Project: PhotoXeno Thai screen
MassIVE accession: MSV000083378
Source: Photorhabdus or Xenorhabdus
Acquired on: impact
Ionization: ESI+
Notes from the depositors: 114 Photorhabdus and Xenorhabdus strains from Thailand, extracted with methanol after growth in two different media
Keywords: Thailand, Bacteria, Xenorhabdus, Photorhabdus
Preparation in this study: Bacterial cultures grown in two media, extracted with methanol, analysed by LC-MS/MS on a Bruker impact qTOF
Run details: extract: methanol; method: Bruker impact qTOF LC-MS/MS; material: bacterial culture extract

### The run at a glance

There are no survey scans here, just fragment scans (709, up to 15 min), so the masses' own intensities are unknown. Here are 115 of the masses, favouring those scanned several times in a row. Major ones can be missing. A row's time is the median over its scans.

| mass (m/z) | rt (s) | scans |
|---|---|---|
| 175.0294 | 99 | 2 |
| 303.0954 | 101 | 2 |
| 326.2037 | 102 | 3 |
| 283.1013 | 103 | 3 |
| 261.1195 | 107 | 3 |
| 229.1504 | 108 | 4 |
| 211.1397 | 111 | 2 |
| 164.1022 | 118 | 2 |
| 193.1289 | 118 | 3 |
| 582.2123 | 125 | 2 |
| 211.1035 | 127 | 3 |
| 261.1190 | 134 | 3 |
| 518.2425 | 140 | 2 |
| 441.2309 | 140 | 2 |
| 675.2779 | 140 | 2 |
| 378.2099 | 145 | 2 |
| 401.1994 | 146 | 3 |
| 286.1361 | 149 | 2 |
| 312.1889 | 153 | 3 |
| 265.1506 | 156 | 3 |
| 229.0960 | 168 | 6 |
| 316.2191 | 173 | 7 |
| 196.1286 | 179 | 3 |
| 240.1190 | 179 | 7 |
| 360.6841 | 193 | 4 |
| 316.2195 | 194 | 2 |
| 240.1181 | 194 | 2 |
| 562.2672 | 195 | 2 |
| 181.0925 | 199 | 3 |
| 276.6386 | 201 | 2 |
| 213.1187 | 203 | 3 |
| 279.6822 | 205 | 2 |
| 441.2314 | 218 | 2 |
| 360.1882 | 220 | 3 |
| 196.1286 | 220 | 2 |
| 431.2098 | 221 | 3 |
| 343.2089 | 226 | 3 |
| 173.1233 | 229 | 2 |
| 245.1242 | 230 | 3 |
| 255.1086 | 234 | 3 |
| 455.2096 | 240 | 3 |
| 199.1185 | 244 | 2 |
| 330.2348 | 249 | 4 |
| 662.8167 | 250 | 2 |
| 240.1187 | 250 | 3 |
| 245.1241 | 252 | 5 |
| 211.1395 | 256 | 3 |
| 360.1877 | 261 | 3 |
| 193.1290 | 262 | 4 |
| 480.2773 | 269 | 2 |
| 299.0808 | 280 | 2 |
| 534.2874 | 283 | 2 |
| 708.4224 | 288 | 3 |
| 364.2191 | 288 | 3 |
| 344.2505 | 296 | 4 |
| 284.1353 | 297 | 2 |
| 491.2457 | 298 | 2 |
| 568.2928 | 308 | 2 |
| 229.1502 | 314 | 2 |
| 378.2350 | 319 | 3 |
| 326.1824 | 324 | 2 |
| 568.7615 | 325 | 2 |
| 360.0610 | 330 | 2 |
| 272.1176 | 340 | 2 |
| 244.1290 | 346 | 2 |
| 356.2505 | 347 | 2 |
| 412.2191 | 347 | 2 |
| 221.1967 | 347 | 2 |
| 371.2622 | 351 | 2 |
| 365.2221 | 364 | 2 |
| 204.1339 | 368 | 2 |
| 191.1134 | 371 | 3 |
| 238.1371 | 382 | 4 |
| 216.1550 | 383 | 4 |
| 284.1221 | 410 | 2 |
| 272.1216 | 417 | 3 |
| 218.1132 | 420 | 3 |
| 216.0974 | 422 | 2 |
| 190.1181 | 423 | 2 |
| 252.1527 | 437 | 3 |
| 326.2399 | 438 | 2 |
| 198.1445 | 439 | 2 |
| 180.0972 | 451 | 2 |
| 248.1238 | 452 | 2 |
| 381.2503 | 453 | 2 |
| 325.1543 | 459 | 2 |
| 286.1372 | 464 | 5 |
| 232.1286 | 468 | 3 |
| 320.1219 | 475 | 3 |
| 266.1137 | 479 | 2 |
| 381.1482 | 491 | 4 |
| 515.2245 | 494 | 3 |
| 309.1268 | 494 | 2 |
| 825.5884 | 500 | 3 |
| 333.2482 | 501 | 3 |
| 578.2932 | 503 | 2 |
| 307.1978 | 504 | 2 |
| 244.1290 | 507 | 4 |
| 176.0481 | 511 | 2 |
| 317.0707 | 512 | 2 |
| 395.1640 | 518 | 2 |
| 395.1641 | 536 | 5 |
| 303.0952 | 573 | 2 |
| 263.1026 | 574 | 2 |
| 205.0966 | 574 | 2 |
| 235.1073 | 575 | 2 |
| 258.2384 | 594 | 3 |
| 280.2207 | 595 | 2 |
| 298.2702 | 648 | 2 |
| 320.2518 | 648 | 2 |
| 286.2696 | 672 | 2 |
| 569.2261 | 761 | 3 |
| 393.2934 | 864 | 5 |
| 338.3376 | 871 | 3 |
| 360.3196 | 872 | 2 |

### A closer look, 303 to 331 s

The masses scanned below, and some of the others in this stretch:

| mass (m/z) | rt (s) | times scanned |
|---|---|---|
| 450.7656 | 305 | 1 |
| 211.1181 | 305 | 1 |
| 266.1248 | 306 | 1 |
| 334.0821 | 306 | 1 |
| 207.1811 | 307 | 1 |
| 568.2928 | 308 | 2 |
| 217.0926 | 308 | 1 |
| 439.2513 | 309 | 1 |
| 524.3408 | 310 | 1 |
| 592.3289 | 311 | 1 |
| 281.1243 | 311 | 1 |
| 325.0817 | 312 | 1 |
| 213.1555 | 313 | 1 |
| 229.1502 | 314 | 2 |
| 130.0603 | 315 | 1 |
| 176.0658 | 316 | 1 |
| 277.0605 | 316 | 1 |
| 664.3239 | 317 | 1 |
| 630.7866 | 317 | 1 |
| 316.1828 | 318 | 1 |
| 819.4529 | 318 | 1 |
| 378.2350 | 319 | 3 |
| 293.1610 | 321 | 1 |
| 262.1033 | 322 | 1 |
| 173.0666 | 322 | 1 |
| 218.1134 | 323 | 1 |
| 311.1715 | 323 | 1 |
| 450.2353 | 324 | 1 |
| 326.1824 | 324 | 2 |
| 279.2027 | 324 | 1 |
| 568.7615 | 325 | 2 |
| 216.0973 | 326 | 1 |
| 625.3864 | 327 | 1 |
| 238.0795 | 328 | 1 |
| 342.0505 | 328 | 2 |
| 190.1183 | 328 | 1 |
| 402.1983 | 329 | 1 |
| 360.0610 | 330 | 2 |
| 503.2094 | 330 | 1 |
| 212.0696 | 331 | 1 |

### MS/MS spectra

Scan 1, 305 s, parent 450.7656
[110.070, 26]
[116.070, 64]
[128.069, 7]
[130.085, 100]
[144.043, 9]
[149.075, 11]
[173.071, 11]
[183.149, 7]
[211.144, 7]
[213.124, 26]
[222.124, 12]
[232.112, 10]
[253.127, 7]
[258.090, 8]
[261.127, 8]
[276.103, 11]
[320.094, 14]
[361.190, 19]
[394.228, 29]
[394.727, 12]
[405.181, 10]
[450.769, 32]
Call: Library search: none. Formula: undetermined. Small ions: 116.070 C5H10NO2+.

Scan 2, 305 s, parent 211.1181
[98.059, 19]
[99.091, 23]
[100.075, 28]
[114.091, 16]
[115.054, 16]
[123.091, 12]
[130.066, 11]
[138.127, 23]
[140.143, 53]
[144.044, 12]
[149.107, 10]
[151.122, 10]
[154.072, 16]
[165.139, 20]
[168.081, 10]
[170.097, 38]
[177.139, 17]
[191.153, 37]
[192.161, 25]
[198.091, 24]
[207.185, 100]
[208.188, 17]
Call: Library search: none. Formula: undetermined. Small ions: 140.143 C9H18N+, 99.091 C5H11N2+.

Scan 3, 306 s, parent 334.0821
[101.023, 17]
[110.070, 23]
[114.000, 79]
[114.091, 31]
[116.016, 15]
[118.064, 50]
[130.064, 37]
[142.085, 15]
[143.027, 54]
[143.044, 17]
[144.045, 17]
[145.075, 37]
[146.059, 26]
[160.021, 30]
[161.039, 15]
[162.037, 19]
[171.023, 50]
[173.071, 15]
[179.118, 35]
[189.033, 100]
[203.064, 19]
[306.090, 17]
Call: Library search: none. Candidate ion formulas, none certain: C15H16N3O4S+ 0.45. Mass differences fit CO to 306.090.

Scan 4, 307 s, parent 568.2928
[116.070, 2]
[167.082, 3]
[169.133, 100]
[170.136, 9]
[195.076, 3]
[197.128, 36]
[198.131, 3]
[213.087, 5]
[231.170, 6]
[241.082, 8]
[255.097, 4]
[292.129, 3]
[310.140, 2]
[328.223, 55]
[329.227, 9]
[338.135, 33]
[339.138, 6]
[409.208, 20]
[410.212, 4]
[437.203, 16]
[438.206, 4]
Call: Likely formula C26H41N5O9 ([M+H]+, ion C26H42N5O9+).
Annotated peaks:
  169.133 C9H17N2O+
  197.128 C10H17N2O2+
  338.135 C15H20N3O6+
Ranked candidates for C26H41N5O9 [M+H]+:
  CC(C)CC(NC(=O)C(NC(=O)C1CCCN1C(=O)C(CCC(=O)O)NC(=O)C1CCC(=O)N1)C(C)C)C(=O)O (in silico) (8%)
  CCC(C)C(NC(=O)C(NC(=O)C1CCCN1C(=O)C(CCC(=O)O)NC(=O)C1CCC(=O)N1)C(C)C)C(=O)O (in silico) (3%)
  something else (89%)

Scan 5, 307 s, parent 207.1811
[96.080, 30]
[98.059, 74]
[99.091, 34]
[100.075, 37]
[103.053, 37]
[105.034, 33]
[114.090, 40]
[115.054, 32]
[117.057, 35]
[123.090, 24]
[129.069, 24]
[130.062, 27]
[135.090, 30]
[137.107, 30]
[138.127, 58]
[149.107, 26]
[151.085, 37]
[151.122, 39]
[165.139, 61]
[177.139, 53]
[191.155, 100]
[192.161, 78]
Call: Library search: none. Formula: undetermined. Small ions: 99.091 C5H11N2+.

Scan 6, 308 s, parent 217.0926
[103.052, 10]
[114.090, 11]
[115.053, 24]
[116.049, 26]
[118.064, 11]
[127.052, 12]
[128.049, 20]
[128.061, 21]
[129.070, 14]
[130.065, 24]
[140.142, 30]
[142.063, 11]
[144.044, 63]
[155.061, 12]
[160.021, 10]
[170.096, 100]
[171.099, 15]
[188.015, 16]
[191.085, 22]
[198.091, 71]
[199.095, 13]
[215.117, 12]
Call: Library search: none. Formula: undetermined.

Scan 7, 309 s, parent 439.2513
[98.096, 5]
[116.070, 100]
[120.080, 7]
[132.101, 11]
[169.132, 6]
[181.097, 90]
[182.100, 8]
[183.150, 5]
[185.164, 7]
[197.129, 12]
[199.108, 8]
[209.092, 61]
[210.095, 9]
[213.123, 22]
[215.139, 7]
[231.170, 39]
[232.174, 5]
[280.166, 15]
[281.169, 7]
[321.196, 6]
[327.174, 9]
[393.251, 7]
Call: Ion formula probably C21H35N4O6+.
Annotated peaks:
  98.096 C6H12N+
  116.070 C5H10NO2+
  132.101 C6H14NO2+
  169.132 C9H17N2O+
  181.097 C9H13N2O2+
  183.150 C10H19N2O+
  185.164 C10H21N2O+
  197.129 C10H17N2O2+
  199.108 C9H15N2O3+
  209.092 C10H13N2O3+
  213.123 C10H17N2O3+
  215.139 C10H19N2O3+
  231.170 C11H23N2O3+
  321.196 C14H29N2O6+
  327.174 C17H27O6+
  393.251 C20H33N4O4+ (CH2O2 lost)

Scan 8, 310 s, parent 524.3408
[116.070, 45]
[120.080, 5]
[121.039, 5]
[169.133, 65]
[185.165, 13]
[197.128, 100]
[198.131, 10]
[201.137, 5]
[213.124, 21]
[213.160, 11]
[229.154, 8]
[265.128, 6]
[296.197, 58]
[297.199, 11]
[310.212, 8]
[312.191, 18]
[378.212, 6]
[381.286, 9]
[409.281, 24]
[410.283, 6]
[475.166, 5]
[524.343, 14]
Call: Tentatively CC(C)CC(NC(=O)C(NC(=O)C1CCCN1C(=O)C(N)C(C)C)C(C)C)C(=O)N1CCCC1C(=O)O or a related isomer (C26H45N5O6, [M+H]+). Likely class: Polypeptides.
Annotated peaks:
  116.070 C5H10NO2+
  121.039 C6H5N2O+
  169.133 C9H17N2O+
  185.165 C10H21N2O+
  197.128 C10H17N2O2+
  201.137 C13H17N2+
  213.160 C11H21N2O2+
  229.154 C11H21N2O3+
  265.128 C12H17N4O3+
  296.197 C15H26N3O3+
  310.212 C16H28N3O3+
  312.191 C15H26N3O4+
  409.281 C21H37N4O4+
  524.343 C26H46N5O6+ precursor

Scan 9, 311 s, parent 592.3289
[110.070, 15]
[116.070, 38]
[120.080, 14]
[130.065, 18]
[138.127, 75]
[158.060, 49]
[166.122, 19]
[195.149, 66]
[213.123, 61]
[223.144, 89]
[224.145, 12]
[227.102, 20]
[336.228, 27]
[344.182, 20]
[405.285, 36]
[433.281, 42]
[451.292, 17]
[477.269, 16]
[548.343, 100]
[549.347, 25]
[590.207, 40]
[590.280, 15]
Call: Ion formula C27H47N5NaO8+; adduct and structure open. Another ion of the same compound would help confirm this.
Annotated peaks:
  110.070 C5H8N3+
  116.070 C5H10NO2+
  130.065 C9H8N+
  138.127 C9H16N+
  158.060 C10H8NO+
  166.122 C10H16NO+
  195.149 C11H19N2O+
  548.343 C26H47N5NaO6+ (CO2 lost)

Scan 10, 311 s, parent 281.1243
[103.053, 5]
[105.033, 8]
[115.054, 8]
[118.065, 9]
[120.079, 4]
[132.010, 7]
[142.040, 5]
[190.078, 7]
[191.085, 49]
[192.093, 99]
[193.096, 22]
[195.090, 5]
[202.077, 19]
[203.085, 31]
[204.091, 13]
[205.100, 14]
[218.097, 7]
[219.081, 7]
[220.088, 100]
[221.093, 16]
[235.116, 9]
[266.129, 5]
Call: Reads as calcium adduct ion (CaC10H25O6+).

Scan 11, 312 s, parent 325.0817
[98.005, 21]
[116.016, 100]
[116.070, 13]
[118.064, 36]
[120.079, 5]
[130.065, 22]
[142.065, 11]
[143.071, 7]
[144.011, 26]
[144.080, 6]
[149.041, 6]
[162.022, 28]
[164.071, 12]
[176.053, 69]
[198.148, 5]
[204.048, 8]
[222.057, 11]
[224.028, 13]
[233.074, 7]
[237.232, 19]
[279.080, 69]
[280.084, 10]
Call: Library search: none. Candidate ion formulas, none certain: C14H17N2O5S+ 0.45. Small ions: 116.070 C5H10NO2+.

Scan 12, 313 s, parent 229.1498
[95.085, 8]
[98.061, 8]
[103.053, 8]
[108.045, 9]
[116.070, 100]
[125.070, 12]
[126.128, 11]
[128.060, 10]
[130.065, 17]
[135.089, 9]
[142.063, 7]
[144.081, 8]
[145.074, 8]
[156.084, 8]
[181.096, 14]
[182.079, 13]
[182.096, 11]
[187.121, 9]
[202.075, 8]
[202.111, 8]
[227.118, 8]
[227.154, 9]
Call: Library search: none. Formula: undetermined. Small ions: 126.128 C8H16N+.

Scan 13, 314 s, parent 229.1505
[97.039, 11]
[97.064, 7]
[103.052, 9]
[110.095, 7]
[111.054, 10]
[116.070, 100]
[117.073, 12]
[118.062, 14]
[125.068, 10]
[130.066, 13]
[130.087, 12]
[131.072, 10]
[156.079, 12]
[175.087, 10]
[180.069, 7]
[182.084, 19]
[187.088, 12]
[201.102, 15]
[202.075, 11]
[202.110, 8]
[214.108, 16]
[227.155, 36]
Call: Ion formula probably C11H21N2O3+. Possibly formed in the source.
Annotated peaks:
  97.039 C4H5N2O+
  97.064 C6H9O+
  103.052 C8H7+
  110.095 C7H12N+
  111.054 C5H7N2O+
  116.070 C5H10NO2+
  130.066 C9H8N+
  130.087 C6H12NO2+ (C5H9NO lost)

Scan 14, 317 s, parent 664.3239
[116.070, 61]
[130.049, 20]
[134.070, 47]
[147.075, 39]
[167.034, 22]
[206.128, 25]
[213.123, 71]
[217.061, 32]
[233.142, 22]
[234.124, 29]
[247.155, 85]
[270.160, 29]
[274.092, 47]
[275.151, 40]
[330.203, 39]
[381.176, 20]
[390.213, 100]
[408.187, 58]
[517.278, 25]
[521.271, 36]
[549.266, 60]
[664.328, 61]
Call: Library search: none. Formula: undetermined. Small ions: 116.070 C5H10NO2+.

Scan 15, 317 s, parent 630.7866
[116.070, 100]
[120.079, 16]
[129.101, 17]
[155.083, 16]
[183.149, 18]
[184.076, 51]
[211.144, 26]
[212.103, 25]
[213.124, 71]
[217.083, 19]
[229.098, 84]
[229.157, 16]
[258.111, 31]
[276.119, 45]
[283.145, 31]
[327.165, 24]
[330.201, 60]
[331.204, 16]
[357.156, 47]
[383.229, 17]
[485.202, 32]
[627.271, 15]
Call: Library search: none. Formula: undetermined. Small ions: 116.070 C5H10NO2+.

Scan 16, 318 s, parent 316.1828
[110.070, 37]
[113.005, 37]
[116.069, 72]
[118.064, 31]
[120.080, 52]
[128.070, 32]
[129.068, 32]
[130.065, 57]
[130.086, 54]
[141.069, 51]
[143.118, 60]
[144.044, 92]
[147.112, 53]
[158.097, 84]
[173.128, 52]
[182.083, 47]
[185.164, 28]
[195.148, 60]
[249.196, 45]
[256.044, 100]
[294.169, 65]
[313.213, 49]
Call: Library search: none. Formula: undetermined. Small ions: 116.069 C5H10NO2+.

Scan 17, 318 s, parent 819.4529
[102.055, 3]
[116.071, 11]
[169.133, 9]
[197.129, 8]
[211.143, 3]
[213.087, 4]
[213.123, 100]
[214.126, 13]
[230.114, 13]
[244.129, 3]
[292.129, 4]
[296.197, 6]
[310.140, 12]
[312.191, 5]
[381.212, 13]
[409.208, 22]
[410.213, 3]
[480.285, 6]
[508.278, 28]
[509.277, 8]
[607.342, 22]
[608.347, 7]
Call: Ion formula probably C39H63N8O11+.
Annotated peaks:
  116.071 C5H10NO2+
  169.133 C9H17N2O+
  213.123 C10H17N2O3+

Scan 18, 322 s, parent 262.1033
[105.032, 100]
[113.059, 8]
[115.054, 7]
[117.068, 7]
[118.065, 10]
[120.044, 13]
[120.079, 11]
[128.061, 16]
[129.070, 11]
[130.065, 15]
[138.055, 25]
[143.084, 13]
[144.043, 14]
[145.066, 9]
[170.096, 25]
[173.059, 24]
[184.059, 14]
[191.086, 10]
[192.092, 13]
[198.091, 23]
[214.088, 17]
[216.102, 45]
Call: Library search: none. Candidate ion formulas, none certain: C14H16NO4+ 0.57. Top candidate: [M+H]+ of C14H15NO4. If C14H16NO4+: assigned product ions: 216.102 C13H14NO2+, 198.091 C13H12NO+, 184.059 C8H10NO4+, 173.059 C11H9O2+, 170.096 C12H12N+, 144.043 C9H6NO+, 143.084 C11H11+, 138.055 C7H8NO2+, 130.065 C9H8N+, 129.070 C10H9+, 120.044 C7H6NO+, 118.065 C8H8N+, 117.068 C9H9+, 115.054 C9H7+, 113.059 C6H9O2+, 105.032 C7H5O+. Mass differences fit C6H6 to 184.059.

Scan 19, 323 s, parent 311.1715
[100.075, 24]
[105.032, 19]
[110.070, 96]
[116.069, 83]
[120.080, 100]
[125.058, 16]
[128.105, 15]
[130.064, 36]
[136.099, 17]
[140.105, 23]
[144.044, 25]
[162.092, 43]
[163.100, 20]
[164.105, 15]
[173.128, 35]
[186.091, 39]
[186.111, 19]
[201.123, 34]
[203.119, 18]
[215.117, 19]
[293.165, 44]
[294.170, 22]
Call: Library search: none. Candidate ion formulas, none certain: C19H23N2O2+ 0.34. Small ions: 116.069 C5H10NO2+.

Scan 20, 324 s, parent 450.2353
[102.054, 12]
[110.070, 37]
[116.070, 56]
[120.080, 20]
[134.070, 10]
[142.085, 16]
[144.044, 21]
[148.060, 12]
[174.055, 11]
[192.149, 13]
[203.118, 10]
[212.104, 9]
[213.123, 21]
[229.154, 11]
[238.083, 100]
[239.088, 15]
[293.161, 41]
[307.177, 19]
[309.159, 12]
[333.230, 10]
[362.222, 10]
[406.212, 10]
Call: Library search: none. Candidate ion formulas, none certain: C26H32N3O4+ 0.23. Small ions: 116.070 C5H10NO2+, 102.054 C4H8NO2+.

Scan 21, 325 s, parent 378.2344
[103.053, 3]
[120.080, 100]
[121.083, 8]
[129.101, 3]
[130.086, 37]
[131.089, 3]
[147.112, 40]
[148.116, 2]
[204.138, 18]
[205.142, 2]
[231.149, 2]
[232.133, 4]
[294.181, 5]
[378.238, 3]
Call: Likely formula C20H31N3O4 ([M+H]+, ion C20H32N3O4+). Likely class: Carboxylic acids and derivatives.
Annotated peaks:
  130.086 C6H12NO2+
  147.112 C6H15N2O2+
  204.138 C13H18NO+
  232.133 C14H18NO2+
  378.238 C20H32N3O4+ precursor
Ranked candidates for C20H31N3O4 [M+H]+:
  CCCCC(=O)NC(Cc1ccccc1)C(=O)NC(CCCCN)C(=O)O (in silico) (9%)
  CC(C)CC(=O)NC(Cc1ccccc1)C(=O)NC(CCCCN)C(=O)O (in silico) (7%)
  something else (84%)

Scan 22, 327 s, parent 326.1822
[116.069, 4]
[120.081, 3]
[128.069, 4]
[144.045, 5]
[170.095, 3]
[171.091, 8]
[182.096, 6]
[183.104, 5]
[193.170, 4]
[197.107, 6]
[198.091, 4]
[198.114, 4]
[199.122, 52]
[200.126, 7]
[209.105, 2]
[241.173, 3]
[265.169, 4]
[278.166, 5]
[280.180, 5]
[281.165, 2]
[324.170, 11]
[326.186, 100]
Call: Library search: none. Candidate ion formulas, none certain: C19H24N3O2+ 0.42. Small ions: 116.069 C5H10NO2+.

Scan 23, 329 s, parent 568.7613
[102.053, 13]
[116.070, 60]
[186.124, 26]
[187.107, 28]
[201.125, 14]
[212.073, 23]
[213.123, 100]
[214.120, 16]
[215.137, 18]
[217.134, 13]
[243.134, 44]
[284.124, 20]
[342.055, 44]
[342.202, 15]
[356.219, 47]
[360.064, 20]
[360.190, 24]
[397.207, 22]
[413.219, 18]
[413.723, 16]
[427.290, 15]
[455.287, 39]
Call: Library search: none. Formula: undetermined. Small ions: 116.070 C5H10NO2+, 102.053 C4H8NO2+.

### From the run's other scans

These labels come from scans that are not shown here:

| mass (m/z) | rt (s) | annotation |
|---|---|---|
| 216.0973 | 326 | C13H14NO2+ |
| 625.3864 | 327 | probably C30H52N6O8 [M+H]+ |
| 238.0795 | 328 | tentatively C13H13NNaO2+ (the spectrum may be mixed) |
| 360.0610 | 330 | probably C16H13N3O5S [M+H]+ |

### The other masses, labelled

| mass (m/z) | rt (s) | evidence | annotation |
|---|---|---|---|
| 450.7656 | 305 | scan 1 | unknown |
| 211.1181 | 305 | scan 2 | unknown |
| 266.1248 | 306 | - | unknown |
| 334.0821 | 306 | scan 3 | unknown |
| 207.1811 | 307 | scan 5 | unknown |
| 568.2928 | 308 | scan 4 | probably C26H41N5O9 [M+H]+ |
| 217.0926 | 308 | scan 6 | unknown |
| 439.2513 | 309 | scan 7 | tentatively C21H35N4O6+ |
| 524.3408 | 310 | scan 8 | tentatively CC(C)CC(NC(=O)C(NC(=O)C1CCCN1C(=O)C(N)C(C)C)C(C)C)C(=O)N1CCCC1C(=O)O or an isomer, C26H45N5O6 [M+H]+ |
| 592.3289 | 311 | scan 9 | probably C27H47N5NaO8+ |
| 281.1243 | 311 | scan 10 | probably a calcium adduct ion |
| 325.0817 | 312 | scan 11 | unknown |
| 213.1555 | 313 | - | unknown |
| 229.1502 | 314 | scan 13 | tentatively C11H21N2O3+ |
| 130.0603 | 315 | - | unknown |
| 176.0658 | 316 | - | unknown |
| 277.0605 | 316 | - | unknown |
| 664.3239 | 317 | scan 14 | unknown |
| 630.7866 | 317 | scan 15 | unknown |
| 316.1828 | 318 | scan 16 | unknown |
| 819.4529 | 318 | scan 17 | tentatively C39H63N8O11+ |
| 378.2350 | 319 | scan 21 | probably C20H31N3O4 [M+H]+ |
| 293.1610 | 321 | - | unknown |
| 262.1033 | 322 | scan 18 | unknown |
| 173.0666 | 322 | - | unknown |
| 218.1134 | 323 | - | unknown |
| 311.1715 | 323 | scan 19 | unknown |
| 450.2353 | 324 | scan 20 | unknown |
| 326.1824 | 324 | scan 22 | unknown |
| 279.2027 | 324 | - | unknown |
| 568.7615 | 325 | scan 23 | unknown |
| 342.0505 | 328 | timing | probably [M+H-H2O]+ of the molecule that gives 360.0610 (C16H13N3O5S) |
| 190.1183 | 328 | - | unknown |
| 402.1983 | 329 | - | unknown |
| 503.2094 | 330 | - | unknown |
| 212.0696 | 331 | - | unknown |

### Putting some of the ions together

- At 330 s, 2 masses probably come from one molecule, C16H13N3O5S: 360.0610 [M+H]+ and 342.0505 [M+H-H2O]+.